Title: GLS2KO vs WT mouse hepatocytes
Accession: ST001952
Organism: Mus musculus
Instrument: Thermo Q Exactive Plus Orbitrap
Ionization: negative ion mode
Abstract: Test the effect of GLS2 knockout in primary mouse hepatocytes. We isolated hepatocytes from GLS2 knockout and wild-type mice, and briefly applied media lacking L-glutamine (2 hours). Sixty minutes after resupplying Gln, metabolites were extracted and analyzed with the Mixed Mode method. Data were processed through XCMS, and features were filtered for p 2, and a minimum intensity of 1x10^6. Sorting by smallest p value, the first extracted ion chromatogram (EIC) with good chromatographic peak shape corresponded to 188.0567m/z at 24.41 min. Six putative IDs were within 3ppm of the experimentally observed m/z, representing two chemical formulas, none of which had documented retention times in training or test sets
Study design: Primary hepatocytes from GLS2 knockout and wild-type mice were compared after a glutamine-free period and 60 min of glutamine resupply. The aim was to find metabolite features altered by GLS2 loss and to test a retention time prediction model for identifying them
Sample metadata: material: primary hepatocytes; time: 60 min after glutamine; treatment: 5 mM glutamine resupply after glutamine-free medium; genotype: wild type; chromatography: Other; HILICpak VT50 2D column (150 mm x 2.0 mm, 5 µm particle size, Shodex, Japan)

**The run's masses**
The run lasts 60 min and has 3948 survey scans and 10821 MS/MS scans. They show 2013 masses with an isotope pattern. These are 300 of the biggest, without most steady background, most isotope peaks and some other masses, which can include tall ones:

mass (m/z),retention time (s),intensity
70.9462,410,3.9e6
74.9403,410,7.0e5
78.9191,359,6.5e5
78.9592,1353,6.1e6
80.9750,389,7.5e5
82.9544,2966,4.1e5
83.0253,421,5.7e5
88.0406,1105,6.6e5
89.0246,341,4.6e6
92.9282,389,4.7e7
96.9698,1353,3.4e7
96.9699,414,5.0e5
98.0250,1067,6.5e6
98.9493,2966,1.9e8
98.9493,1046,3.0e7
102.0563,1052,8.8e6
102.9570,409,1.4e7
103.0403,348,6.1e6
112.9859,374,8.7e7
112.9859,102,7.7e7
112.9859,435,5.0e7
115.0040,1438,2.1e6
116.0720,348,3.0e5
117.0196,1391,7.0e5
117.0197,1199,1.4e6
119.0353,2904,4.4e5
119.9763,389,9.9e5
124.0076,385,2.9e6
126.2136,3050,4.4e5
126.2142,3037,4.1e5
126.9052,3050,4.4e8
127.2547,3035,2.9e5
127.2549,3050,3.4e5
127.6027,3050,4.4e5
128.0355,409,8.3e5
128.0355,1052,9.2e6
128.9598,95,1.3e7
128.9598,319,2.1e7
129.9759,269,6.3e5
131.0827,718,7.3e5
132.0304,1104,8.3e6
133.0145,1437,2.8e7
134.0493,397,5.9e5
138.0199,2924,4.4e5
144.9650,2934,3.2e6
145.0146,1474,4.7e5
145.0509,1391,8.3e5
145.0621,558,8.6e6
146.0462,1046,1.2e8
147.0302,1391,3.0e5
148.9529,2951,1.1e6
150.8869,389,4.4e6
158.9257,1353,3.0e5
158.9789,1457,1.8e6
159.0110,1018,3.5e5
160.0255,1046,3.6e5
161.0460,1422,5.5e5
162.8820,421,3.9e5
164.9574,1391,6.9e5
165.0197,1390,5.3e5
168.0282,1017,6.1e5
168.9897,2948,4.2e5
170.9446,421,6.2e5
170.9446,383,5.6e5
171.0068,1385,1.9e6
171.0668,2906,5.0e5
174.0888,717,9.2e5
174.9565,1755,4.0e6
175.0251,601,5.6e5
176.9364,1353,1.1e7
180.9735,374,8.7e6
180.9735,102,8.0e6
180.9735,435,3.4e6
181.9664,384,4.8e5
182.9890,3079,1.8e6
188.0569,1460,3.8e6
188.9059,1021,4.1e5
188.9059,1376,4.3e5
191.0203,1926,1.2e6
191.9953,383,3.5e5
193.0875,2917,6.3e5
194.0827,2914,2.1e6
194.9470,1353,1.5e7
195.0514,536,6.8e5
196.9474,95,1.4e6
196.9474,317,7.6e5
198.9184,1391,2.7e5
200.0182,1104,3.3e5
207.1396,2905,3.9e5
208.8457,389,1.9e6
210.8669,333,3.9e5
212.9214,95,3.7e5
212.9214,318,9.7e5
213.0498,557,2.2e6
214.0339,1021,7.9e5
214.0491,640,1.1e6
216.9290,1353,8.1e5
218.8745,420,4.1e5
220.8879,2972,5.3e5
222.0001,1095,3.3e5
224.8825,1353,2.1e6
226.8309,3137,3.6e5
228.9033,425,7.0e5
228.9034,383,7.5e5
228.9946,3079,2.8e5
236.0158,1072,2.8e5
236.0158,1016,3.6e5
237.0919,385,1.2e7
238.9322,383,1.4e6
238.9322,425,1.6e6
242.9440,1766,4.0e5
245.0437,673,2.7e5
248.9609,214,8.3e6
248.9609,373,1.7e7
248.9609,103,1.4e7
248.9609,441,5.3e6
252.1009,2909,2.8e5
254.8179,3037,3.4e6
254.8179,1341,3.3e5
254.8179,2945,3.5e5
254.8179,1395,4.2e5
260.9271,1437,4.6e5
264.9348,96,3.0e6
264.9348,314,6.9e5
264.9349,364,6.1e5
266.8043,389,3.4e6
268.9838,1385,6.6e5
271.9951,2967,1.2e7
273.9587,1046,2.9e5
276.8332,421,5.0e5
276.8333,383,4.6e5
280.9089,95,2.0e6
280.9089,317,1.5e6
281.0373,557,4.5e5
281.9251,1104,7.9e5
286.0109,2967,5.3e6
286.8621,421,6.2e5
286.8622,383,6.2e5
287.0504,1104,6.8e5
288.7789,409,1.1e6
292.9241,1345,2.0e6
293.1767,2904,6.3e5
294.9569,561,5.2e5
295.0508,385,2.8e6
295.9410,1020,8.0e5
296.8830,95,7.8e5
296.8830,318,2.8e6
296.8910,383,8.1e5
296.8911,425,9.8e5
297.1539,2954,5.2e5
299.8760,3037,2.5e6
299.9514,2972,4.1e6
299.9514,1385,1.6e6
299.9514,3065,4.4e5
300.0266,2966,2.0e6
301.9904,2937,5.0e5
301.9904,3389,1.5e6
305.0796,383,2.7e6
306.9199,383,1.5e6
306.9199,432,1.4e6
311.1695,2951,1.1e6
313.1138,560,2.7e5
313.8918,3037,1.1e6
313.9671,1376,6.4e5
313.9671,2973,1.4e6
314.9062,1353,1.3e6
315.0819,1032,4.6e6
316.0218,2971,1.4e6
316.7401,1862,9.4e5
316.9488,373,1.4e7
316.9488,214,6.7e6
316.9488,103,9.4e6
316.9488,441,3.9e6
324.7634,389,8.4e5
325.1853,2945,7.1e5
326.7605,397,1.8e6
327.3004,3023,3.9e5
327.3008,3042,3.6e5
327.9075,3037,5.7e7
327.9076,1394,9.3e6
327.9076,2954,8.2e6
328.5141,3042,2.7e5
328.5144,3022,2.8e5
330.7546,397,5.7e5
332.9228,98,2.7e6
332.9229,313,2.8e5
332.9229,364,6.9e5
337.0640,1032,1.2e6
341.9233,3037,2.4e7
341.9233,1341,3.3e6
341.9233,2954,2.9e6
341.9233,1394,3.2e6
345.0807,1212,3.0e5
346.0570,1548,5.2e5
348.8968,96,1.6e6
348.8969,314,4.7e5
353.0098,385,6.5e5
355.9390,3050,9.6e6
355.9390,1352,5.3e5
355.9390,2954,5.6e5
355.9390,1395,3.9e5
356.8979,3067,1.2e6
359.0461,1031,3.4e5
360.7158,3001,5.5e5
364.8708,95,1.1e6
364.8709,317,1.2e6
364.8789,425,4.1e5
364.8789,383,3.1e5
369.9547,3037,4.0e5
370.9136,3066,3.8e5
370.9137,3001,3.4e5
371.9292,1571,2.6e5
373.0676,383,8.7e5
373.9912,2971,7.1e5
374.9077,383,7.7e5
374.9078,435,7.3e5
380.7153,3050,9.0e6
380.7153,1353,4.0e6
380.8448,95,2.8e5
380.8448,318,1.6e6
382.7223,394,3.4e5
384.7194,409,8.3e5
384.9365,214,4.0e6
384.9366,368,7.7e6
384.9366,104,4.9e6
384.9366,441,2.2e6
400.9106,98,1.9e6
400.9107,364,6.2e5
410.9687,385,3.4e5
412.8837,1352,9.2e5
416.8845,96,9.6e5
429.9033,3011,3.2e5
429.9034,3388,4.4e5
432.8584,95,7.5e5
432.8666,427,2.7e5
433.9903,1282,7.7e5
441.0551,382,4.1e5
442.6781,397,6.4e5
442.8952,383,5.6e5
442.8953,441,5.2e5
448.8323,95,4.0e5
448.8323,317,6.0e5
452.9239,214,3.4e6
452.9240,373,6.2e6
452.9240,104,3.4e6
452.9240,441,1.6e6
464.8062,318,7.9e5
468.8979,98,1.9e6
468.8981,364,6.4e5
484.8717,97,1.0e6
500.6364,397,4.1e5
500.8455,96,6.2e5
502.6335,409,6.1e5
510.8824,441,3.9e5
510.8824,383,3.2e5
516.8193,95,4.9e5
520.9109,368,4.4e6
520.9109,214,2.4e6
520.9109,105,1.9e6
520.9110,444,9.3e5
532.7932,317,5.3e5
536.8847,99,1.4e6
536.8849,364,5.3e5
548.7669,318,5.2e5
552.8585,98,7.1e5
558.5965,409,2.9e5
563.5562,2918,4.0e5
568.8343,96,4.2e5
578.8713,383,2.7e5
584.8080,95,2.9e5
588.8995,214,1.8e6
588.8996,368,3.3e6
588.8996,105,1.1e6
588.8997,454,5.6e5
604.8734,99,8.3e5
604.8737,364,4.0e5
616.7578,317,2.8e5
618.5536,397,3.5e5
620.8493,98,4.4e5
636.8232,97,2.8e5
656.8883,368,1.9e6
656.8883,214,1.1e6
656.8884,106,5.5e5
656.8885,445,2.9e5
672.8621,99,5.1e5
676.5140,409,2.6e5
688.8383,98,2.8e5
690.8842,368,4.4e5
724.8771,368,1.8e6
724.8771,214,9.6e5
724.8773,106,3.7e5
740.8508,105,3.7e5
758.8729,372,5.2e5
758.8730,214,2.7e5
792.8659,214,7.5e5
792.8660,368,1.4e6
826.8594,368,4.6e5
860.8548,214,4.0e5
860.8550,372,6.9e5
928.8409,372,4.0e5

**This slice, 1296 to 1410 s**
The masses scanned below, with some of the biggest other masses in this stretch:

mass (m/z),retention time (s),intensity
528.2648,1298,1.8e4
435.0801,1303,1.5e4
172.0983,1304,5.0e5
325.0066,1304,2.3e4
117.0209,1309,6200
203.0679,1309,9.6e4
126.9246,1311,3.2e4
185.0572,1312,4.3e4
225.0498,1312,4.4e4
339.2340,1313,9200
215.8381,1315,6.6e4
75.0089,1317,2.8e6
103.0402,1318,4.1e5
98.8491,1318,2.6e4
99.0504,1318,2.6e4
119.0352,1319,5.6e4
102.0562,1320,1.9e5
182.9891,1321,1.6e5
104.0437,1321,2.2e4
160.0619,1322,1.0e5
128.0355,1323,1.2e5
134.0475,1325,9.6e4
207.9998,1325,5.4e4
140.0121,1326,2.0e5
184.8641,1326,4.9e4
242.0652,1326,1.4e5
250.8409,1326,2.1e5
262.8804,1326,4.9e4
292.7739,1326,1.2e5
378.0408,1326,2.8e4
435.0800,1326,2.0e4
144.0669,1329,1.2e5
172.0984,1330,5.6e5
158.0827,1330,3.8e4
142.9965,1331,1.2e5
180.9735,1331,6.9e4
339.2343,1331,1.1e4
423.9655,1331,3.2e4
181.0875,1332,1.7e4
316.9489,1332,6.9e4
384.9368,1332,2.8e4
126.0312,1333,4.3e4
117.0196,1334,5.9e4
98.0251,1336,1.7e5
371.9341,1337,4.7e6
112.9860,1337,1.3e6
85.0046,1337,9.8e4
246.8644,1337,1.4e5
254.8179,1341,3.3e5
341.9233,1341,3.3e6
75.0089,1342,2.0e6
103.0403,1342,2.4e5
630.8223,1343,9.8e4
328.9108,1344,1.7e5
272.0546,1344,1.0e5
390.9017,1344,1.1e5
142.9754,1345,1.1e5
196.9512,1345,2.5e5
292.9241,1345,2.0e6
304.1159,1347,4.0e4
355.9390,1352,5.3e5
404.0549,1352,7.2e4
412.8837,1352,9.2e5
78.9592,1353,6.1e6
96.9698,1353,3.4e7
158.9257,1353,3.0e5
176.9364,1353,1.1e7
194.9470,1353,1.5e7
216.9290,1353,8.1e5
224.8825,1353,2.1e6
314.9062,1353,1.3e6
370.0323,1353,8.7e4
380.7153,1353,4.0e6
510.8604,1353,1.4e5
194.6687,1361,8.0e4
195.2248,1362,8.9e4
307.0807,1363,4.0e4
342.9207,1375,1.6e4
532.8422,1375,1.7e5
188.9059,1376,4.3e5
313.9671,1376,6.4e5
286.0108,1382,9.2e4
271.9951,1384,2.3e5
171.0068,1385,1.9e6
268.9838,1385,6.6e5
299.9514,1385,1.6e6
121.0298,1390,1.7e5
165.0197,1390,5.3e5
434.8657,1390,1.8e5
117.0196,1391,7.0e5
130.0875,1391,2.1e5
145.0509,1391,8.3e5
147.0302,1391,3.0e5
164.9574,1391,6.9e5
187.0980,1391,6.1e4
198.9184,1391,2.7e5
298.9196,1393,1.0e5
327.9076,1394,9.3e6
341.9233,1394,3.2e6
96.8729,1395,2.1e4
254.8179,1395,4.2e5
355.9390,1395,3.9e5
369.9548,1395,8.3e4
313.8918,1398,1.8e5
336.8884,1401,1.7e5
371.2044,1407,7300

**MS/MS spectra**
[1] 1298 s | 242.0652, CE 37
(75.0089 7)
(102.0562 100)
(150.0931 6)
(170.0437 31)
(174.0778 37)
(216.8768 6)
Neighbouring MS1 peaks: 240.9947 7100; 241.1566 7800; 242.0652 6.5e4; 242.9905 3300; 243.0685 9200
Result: Ion C8H13NNaO6-, likely [M-H+HCOONa]- of C7H13NO4; structure open. (p = 0.92). Likely class: Carboxylic acids and derivatives. This ion alone may not settle the call.
Assigned peaks: 75.0089 = C2H3O3- loss of C6H10NNaO3 | 102.0562 = C4H8NO2- loss of C4H5NaO4 | 170.0437 = C5H9NNaO4- loss of C3H4O2 | 174.0778 = C7H12NO4- loss of CHNaO2

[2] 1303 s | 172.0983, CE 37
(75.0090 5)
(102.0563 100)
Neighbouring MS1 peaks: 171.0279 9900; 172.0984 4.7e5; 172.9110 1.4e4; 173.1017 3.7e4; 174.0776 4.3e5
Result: Ion C8H14NO3-, likely [M-H]- of C8H15NO3; structure open. (p = 0.98).
Assigned peaks: 75.0090 = C2H3O3- loss of C6H11N | 102.0563 = C4H8NO2- loss of C4H6O

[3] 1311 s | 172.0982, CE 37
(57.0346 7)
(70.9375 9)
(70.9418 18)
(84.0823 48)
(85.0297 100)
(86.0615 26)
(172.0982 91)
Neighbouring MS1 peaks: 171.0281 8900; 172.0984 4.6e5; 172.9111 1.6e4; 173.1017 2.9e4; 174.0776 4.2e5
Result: The ion is C8H14NO3-. (p = 1.00).
Assigned peaks: 57.0346 = C3H5O- loss of C5H9NO2 | 84.0823 = C5H10N- loss of C3H4O3 | 85.0297 = C4H5O2- loss of C4H9NO | 86.0615 = C4H8NO- loss of C4H6O2 | 172.0982 = precursor

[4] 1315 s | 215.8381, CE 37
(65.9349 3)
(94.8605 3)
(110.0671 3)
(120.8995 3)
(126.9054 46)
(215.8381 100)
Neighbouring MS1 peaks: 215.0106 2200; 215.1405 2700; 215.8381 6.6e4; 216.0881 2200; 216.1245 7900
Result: Reads as inorganic or metal-containing ion. (p = 0.65)

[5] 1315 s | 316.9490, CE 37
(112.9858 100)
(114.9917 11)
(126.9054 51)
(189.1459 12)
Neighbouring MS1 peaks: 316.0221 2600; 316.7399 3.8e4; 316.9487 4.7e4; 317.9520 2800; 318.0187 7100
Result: Reads as inorganic or metal-containing ion. (p = 0.65)

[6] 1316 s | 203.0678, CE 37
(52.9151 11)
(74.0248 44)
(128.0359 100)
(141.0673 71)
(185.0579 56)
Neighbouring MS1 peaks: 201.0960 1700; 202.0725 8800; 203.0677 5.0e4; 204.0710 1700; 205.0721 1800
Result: The ion is C7H11N2O5-. (p = 0.92).
Assigned peaks: 74.0248 = C2H4NO2- loss of C5H7NO3 | 128.0359 = C5H6NO3- loss of C2H5NO2 | 141.0673 = C6H9N2O2- loss of CH2O3 | 185.0579 = C7H9N2O4- loss of H2O

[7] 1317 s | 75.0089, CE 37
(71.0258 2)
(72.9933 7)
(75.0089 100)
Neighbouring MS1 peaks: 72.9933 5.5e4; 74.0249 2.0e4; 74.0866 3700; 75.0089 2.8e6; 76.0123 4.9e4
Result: Ion C2H3O3-, likely [M-H]- of C2H4O3; structure open.

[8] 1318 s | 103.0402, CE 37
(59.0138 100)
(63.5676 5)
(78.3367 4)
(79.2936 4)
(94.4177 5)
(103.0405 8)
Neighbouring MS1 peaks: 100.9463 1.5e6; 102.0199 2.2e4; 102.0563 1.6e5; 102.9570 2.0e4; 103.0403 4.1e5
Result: The ion is C4H7O3-. This scan alone may not settle the call. (p = 0.98).
Assigned peaks: 59.0138 = C2H3O2- loss of C2H4O | 103.0405 = precursor

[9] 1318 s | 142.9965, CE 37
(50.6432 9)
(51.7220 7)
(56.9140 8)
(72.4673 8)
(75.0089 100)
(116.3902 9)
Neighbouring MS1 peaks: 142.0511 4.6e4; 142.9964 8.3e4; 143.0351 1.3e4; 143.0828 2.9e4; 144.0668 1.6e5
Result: Tentative composition C3H4NaO5-. This ion alone may not settle the call. (p = 0.73).
Assigned peaks: 75.0089 = C2H3O3- loss of CHNaO2

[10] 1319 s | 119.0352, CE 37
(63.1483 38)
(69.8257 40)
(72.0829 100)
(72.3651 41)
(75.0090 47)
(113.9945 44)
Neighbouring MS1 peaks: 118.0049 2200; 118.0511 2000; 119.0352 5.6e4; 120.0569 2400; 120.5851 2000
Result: The ion is C4H7O4-. Much of the strong signal is not assigned to this ion.

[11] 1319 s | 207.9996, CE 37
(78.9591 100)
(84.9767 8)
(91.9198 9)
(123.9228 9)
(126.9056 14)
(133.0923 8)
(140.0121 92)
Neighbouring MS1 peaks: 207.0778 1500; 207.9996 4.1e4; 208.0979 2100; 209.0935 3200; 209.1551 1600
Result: Ion C3H8NNaO6P-, likely [M-H+HCOONa]- of C2H8NO4P; structure open. This ion alone may not settle the call. (p = 0.87).
Assigned peaks: 78.9591 = O3P- loss of C3H8NNaO3 | 140.0121 = C2H7NO4P- loss of CHNaO2

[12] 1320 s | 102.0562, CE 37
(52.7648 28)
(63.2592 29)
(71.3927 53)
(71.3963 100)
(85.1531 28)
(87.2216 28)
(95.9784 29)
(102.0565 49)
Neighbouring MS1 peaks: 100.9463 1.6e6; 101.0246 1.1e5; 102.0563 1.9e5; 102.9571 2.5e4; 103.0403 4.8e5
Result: Tentative composition C4H8NO2-. Possibly formed in the source. Much of the strong signal is not assigned to this ion.

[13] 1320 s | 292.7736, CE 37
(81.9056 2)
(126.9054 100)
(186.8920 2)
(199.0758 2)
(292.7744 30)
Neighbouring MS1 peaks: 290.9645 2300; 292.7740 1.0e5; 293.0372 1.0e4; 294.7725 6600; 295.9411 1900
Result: Reads as inorganic or metal-containing ion. (p = 0.65)

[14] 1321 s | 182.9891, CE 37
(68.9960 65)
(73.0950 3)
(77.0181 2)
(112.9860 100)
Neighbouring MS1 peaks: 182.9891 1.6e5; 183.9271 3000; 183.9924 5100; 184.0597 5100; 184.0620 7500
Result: The ion is C3HF6O2-. (p = 1.00).
Assigned peaks: 68.9960 = CF3- loss of C2HF3O2 | 112.9860 = C2F3O2- loss of CHF3

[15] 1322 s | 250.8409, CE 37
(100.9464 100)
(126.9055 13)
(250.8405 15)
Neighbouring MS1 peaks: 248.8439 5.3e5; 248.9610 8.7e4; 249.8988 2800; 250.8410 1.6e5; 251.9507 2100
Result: Reads as inorganic or metal-containing ion. (p = 0.65)

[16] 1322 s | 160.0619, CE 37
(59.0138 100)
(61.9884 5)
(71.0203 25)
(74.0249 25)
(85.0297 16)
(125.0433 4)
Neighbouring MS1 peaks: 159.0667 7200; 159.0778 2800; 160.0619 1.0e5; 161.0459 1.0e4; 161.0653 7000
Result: The ion is C6H10NO4-. (p = 1.00).
Assigned peaks: 59.0138 = C2H3O2- loss of C4H7NO2 | 74.0249 = C2H4NO2- loss of C4H6O2 | 85.0297 = C4H5O2- loss of C2H5NO2

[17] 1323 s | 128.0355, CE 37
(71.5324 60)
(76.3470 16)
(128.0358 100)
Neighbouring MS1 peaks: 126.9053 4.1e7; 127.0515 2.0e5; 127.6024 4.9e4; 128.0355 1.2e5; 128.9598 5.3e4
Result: The ion is C5H6NO3-. This scan alone may not settle the call.

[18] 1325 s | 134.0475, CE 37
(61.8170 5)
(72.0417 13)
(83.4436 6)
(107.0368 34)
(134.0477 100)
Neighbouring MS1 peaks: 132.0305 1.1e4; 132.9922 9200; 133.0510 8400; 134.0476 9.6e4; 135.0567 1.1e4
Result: Tentatively Adenine, Nc1nc[nH]c2ncnc1-2 (C5H5N5, [M-H]-). This scan alone may not settle the call. (p = 0.56).
Structure candidates for C5H5N5 [M-H]-, most likely first: Adenine, Nc1nc[nH]c2ncnc1-2 (56%) | 1H-Pyrazolo[3,4-d]pyrimidin-4-amine, Nc1ncnc2[nH]ncc12 (14%) | not listed (30%)
Assigned peaks: 107.0368 = C4H3N4- loss of HCN | 134.0477 = precursor

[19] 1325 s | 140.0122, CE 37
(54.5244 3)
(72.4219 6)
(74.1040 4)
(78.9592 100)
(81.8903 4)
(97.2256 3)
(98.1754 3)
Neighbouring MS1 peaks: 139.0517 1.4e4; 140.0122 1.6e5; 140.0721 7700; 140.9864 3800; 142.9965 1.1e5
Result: Elutes with scan 11, and the two masses fit one molecule, C2H8NO4P, as [M-H+HCOONa]- there and [M-H]- here. So this ion is probably C2H7NO4P-.
Structure candidates for C2H8NO4P [M-H]-, most likely first: Ethanolamine phosphate, NCCOP(=O)(O)O (41%) | [methoxy(methyl)amino]phosphonic acid, CON(C)P(=O)(O)O (6%) | 2-(hydroxyamino)ethylphosphonic acid, O=P(O)(O)CCNO (4%) | 1-aminoethyl dihydrogen phosphate, CC(N)OP(=O)(O)O (4%) | not listed (45%)
Assigned peaks: 78.9592 = O3P- loss of C2H7NO

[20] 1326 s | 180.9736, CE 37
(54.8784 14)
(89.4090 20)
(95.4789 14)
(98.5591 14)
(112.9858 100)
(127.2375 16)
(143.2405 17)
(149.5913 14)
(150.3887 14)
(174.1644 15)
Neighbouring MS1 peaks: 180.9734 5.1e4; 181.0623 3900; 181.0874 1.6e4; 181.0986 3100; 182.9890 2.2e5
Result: Reads as salt cluster ion (C3H3O6Na2-). This scan alone may not settle the call. (p = 0.95)

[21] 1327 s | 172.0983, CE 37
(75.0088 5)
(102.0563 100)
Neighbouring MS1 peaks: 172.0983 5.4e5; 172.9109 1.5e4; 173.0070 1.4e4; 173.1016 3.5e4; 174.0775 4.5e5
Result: Ion C8H14NO3-, likely [M-H]- of C8H15NO3; structure open. (p = 0.98).
Assigned peaks: 75.0088 = C2H3O3- loss of C6H11N | 102.0563 = C4H8NO2- loss of C4H6O

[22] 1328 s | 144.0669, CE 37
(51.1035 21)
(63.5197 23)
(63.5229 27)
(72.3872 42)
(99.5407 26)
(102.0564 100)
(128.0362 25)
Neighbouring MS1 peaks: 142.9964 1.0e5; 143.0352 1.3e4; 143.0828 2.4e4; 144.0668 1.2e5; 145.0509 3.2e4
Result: Ion C6H10NO3-, likely [M-H]- of C6H11NO3; structure open. Much of the strong signal is not assigned to this ion.

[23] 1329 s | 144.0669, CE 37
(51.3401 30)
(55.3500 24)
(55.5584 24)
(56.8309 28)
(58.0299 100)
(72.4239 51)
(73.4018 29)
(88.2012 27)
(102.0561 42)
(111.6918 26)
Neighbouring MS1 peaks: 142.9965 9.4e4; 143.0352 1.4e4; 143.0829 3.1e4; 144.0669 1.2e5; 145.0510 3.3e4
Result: Tentatively 4-acetamidobutanoate, CC(=O)NCCCC(=O)O (C6H11NO3, [M-H]-). Much of the strong signal is not assigned to this ion.

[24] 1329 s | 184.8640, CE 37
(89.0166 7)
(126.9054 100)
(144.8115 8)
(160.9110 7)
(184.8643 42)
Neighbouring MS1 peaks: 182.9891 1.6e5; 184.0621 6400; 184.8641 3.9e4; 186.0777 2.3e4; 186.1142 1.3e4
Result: Reads as inorganic or metal-containing ion. (p = 0.65)

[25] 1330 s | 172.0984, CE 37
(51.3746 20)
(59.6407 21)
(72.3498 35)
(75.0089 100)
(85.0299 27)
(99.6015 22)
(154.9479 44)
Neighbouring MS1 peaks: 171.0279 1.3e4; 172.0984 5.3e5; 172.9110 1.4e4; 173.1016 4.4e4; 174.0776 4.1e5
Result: Ion C8H14NO3-, likely [M-H]- of C8H15NO3; structure open. Much of the strong signal is not assigned to this ion.

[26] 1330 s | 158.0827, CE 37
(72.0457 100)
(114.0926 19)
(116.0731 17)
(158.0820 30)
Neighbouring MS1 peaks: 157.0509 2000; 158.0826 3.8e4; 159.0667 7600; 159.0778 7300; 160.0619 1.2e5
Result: Ion C7H12NO3-, likely [M-H]- of C7H13NO3; structure open. (p = 0.94).
Structure candidates for C7H13NO3 [M-H]-, most likely first: C2:0 N-Acyl 5-aminovaleric acid, CC(=O)NCCCCC(=O)O (38%) | 3-[acetyl(methyl)amino]-2-methylpropanoic acid, CC(=O)N(C)CC(C)C(=O)O (4%) | not listed (58%)
Assigned peaks: 72.0457 = C3H6NO- loss of C4H6O2 | 114.0926 = C6H12NO- loss of CO2 | 158.0820 = precursor

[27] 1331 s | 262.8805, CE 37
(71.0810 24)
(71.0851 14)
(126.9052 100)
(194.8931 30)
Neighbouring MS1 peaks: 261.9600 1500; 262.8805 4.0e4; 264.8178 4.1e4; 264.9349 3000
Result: Reads as inorganic or metal-containing ion. (p = 0.80)

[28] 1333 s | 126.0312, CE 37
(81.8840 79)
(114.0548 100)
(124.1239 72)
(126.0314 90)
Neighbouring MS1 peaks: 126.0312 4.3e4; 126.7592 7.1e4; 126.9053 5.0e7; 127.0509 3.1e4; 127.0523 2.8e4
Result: Tentative composition C4H4N3O2-. Much of the strong signal is not assigned to this ion. The spectrum may be mixed.

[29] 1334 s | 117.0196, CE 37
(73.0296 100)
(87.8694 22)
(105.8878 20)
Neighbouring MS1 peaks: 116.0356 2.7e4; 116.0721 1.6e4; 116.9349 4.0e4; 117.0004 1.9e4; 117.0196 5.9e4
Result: Ion C4H5O4-, likely [M-H]- of C4H6O4; structure open. (p = 0.92).
Structure candidates for C4H6O4 [M-H]-, most likely first: Succinic acid, O=C(O)CCC(=O)O (41%) | Methylmalonic acid, CC(C(=O)O)C(=O)O (5%) | not listed (54%)
Assigned peaks: 73.0296 = C3H5O2- loss of CO2

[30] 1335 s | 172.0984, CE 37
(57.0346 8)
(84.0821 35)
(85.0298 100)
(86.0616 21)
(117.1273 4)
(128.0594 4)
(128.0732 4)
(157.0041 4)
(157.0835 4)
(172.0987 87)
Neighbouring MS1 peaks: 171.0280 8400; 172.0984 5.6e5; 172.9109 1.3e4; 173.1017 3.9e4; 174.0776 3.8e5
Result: The ion is C8H14NO3-. (p = 1.00).
Assigned peaks: 57.0346 = C3H5O- loss of C5H9NO2 | 84.0821 = C5H10N- loss of C3H4O3 | 85.0298 = C4H5O2- loss of C4H9NO | 86.0616 = C4H8NO- loss of C4H6O2 | 172.0987 = precursor

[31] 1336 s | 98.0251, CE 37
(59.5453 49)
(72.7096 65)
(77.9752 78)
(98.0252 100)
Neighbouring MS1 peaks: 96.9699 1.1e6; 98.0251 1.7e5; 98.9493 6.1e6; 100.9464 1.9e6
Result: Tentative composition C4H4NO2-. This scan alone may not settle the call. Much of the strong signal is not assigned to this ion.

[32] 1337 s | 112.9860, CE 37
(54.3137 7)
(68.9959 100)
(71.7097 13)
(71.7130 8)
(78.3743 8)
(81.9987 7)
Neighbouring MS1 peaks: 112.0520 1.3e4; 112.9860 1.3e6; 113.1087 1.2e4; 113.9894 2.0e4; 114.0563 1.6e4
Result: Tentatively Trifluoroacetic acid, O=C(O)C(F)(F)F (C2HF3O2, [M-H]-). (p = 0.69).
Structure candidates for C2HF3O2 [M-H]-, most likely first: Trifluoroacetic acid, O=C(O)C(F)(F)F (69%) | 2,2-difluoro-2-hydroxyacetyl fluoride, O=C(F)C(O)(F)F (7%) | 3,3,4-trifluorodioxetane, FC1OOC1(F)F (4%) | not listed (20%)
Assigned peaks: 68.9959 = CF3- loss of CO2

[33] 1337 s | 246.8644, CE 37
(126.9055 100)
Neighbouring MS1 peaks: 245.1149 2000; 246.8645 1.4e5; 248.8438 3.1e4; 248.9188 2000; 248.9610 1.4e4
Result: Reads as inorganic or metal-containing ion. (p = 0.65)

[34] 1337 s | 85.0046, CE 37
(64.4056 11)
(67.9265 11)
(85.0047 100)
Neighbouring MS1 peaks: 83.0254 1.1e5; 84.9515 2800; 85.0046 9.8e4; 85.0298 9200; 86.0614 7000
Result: The ion is C2HN2O2-. This scan alone may not settle the call.

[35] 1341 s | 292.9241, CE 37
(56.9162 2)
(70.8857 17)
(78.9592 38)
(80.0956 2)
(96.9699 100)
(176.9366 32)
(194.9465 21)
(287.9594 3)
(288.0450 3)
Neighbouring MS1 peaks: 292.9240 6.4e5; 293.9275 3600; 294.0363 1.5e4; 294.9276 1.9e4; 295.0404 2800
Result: Reads as inorganic or metal-containing ion. (p = 0.80)

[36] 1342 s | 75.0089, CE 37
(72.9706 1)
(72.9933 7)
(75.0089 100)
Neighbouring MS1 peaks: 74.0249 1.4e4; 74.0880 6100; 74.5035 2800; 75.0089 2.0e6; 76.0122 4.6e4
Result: The ion is C2H3O3-. This scan alone may not settle the call.

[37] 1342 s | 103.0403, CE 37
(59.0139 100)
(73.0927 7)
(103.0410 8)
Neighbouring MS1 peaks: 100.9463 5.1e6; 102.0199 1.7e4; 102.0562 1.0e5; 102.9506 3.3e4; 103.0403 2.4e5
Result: The ion is C4H7O3-. (p = 1.00).
Assigned peaks: 59.0139 = C2H3O2- loss of C2H4O | 103.0410 = precursor

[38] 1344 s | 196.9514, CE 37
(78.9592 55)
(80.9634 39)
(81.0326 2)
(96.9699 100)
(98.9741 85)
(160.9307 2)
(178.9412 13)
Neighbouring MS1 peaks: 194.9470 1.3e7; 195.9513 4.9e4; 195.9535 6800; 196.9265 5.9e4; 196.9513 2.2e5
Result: Reads as inorganic or metal-containing ion. (p = 0.80)

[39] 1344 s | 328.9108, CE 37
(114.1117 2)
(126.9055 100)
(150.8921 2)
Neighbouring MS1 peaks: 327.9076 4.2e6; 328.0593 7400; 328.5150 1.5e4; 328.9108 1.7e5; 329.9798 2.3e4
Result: Reads as inorganic or metal-containing ion. (p = 0.65)

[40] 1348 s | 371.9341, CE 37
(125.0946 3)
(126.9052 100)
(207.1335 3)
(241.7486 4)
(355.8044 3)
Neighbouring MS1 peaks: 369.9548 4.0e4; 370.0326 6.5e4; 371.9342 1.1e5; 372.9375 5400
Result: Reads as inorganic or metal-containing ion. (p = 0.65)

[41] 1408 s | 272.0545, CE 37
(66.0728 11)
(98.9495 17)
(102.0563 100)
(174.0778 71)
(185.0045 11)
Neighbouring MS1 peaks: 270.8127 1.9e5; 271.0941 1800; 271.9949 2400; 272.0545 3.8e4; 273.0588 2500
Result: Tentative composition C7H15NO8P-. (p = 0.51).
Assigned peaks: 102.0563 = C4H8NO2- loss of C3H7O6P | 174.0778 = C7H12NO4- loss of H3PO4

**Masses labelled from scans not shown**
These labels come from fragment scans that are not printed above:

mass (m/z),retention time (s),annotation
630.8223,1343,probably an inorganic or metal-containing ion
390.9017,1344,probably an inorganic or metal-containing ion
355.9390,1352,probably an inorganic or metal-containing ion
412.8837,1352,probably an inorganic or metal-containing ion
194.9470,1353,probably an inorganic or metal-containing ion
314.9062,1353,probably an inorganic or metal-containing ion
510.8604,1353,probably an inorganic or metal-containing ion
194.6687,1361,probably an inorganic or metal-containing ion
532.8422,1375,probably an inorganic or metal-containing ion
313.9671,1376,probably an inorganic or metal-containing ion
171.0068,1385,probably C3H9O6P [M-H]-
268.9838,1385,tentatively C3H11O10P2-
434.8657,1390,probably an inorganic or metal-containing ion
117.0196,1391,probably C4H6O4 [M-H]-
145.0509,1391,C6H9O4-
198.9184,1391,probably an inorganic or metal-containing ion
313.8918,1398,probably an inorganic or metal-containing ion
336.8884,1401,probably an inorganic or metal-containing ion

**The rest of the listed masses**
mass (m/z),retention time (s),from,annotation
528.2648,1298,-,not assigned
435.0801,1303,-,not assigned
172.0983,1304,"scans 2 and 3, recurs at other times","probably C8H15NO3 [M-H]- (perhaps background, or a peak's tail)"
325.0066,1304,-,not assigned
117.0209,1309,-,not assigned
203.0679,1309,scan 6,"C7H11N2O5-, which with 225.0498 and 185.0572 fits [M-H]- of C7H12N2O5"
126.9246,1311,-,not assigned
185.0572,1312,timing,probably [M-H-H2O]- of the molecule that gives 203.0679 (C7H12N2O5)
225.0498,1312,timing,probably [M+Na-2H]- of the molecule that gives 203.0679 (C7H12N2O5)
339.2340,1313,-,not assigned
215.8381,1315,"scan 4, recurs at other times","probably an inorganic or metal-containing ion (perhaps background, or a peak's tail)"
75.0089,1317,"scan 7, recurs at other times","probably C2H4O3 [M-H]- (perhaps background, or a peak's tail)"
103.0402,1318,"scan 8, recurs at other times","probably C4H7O3- (perhaps background, or a peak's tail)"
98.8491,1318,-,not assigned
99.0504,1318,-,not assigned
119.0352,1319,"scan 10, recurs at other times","probably C4H7O4- (the spectrum may be mixed) (perhaps background, or a peak's tail)"
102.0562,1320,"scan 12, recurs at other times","tentatively C4H8NO2- (the spectrum may be mixed) (perhaps background, or a peak's tail)"
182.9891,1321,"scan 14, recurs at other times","C3HF6O2- (perhaps background, or a peak's tail)"
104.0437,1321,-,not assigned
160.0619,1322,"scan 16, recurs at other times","C6H10NO4- (perhaps background, or a peak's tail)"
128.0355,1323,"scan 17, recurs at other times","probably C5H6NO3- (perhaps background, or a peak's tail)"
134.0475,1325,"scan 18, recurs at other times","tentatively Adenine, C5H5N5 [M-H]- (perhaps background, or a peak's tail)"
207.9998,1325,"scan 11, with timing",probably [M-H+HCOONa]- of the molecule that gives 140.0121 (C2H8NO4P)
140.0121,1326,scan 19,probably C2H8NO4P [M-H]-
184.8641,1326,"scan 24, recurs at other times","probably an inorganic or metal-containing ion (perhaps background, or a peak's tail)"
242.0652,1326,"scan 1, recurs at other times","probably C7H13NO4 [M-H+HCOONa]- (perhaps background, or a peak's tail)"
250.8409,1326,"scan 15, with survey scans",probably an isotope peak of 248.8438
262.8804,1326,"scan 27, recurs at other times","probably an inorganic or metal-containing ion (perhaps background, or a peak's tail)"
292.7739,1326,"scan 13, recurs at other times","probably an inorganic or metal-containing ion (perhaps background, or a peak's tail)"
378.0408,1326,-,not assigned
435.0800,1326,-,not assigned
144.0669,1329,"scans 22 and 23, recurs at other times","tentatively 4-acetamidobutanoate, C6H11NO3 [M-H]- (the spectrum may be mixed) (perhaps background, or a peak's tail)"
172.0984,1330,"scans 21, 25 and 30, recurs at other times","probably C8H15NO3 [M-H]- (perhaps background, or a peak's tail)"
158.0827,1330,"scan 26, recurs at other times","probably C7H13NO3 [M-H]- (perhaps background, or a peak's tail)"
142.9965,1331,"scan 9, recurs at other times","tentatively C3H4NaO5- (perhaps background, or a peak's tail)"
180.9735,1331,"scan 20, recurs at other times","probably a salt cluster ion (perhaps background, or a peak's tail)"
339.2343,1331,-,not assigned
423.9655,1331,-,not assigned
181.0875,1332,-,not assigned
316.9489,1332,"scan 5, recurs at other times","probably an inorganic or metal-containing ion (perhaps background, or a peak's tail)"
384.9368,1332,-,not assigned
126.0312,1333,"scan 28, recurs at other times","tentatively C4H4N3O2- (the spectrum may be mixed) (perhaps background, or a peak's tail)"
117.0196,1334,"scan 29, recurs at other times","probably C4H6O4 [M-H]- (perhaps background, or a peak's tail)"
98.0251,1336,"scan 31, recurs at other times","tentatively C4H4NO2- (the spectrum may be mixed) (perhaps background, or a peak's tail)"
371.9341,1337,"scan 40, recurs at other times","probably an inorganic or metal-containing ion (perhaps background, or a peak's tail)"
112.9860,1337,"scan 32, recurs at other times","tentatively Trifluoroacetic acid, C2HF3O2 [M-H]-, usually a lab contaminant (perhaps background, or a peak's tail)"
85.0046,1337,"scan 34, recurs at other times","probably C2HN2O2- (perhaps background, or a peak's tail)"
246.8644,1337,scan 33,probably an inorganic or metal-containing ion
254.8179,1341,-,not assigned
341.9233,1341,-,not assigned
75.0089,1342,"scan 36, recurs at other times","probably C2H3O3- (perhaps background, or a peak's tail)"
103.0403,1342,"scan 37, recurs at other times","C4H7O3- (perhaps background, or a peak's tail)"
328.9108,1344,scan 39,probably an inorganic or metal-containing ion
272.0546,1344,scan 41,tentatively C7H15NO8P-
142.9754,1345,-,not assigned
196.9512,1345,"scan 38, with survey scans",probably an isotope peak of 194.9470
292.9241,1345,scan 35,probably an inorganic or metal-containing ion
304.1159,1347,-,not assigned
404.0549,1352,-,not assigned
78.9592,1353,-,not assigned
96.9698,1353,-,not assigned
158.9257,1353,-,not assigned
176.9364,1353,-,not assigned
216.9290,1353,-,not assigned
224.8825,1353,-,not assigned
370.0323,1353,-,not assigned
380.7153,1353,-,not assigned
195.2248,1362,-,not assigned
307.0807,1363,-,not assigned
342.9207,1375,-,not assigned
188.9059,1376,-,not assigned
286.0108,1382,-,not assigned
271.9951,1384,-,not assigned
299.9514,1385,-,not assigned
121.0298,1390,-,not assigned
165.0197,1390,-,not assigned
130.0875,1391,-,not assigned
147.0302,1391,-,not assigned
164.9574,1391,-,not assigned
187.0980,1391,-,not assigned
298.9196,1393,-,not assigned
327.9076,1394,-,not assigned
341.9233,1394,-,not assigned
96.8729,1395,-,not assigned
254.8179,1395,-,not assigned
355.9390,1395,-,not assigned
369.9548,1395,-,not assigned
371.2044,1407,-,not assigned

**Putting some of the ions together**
- At 1309 s, 3 masses probably come from one molecule, C7H12N2O5: 203.0679 [M-H]-, 225.0498 [M+Na-2H]- and 185.0572 [M-H-H2O]-.
- At 1326 s, 2 masses probably come from one molecule, C2H8NO4P: 140.0121 [M-H]- and 207.9998 [M-H+HCOONa]-.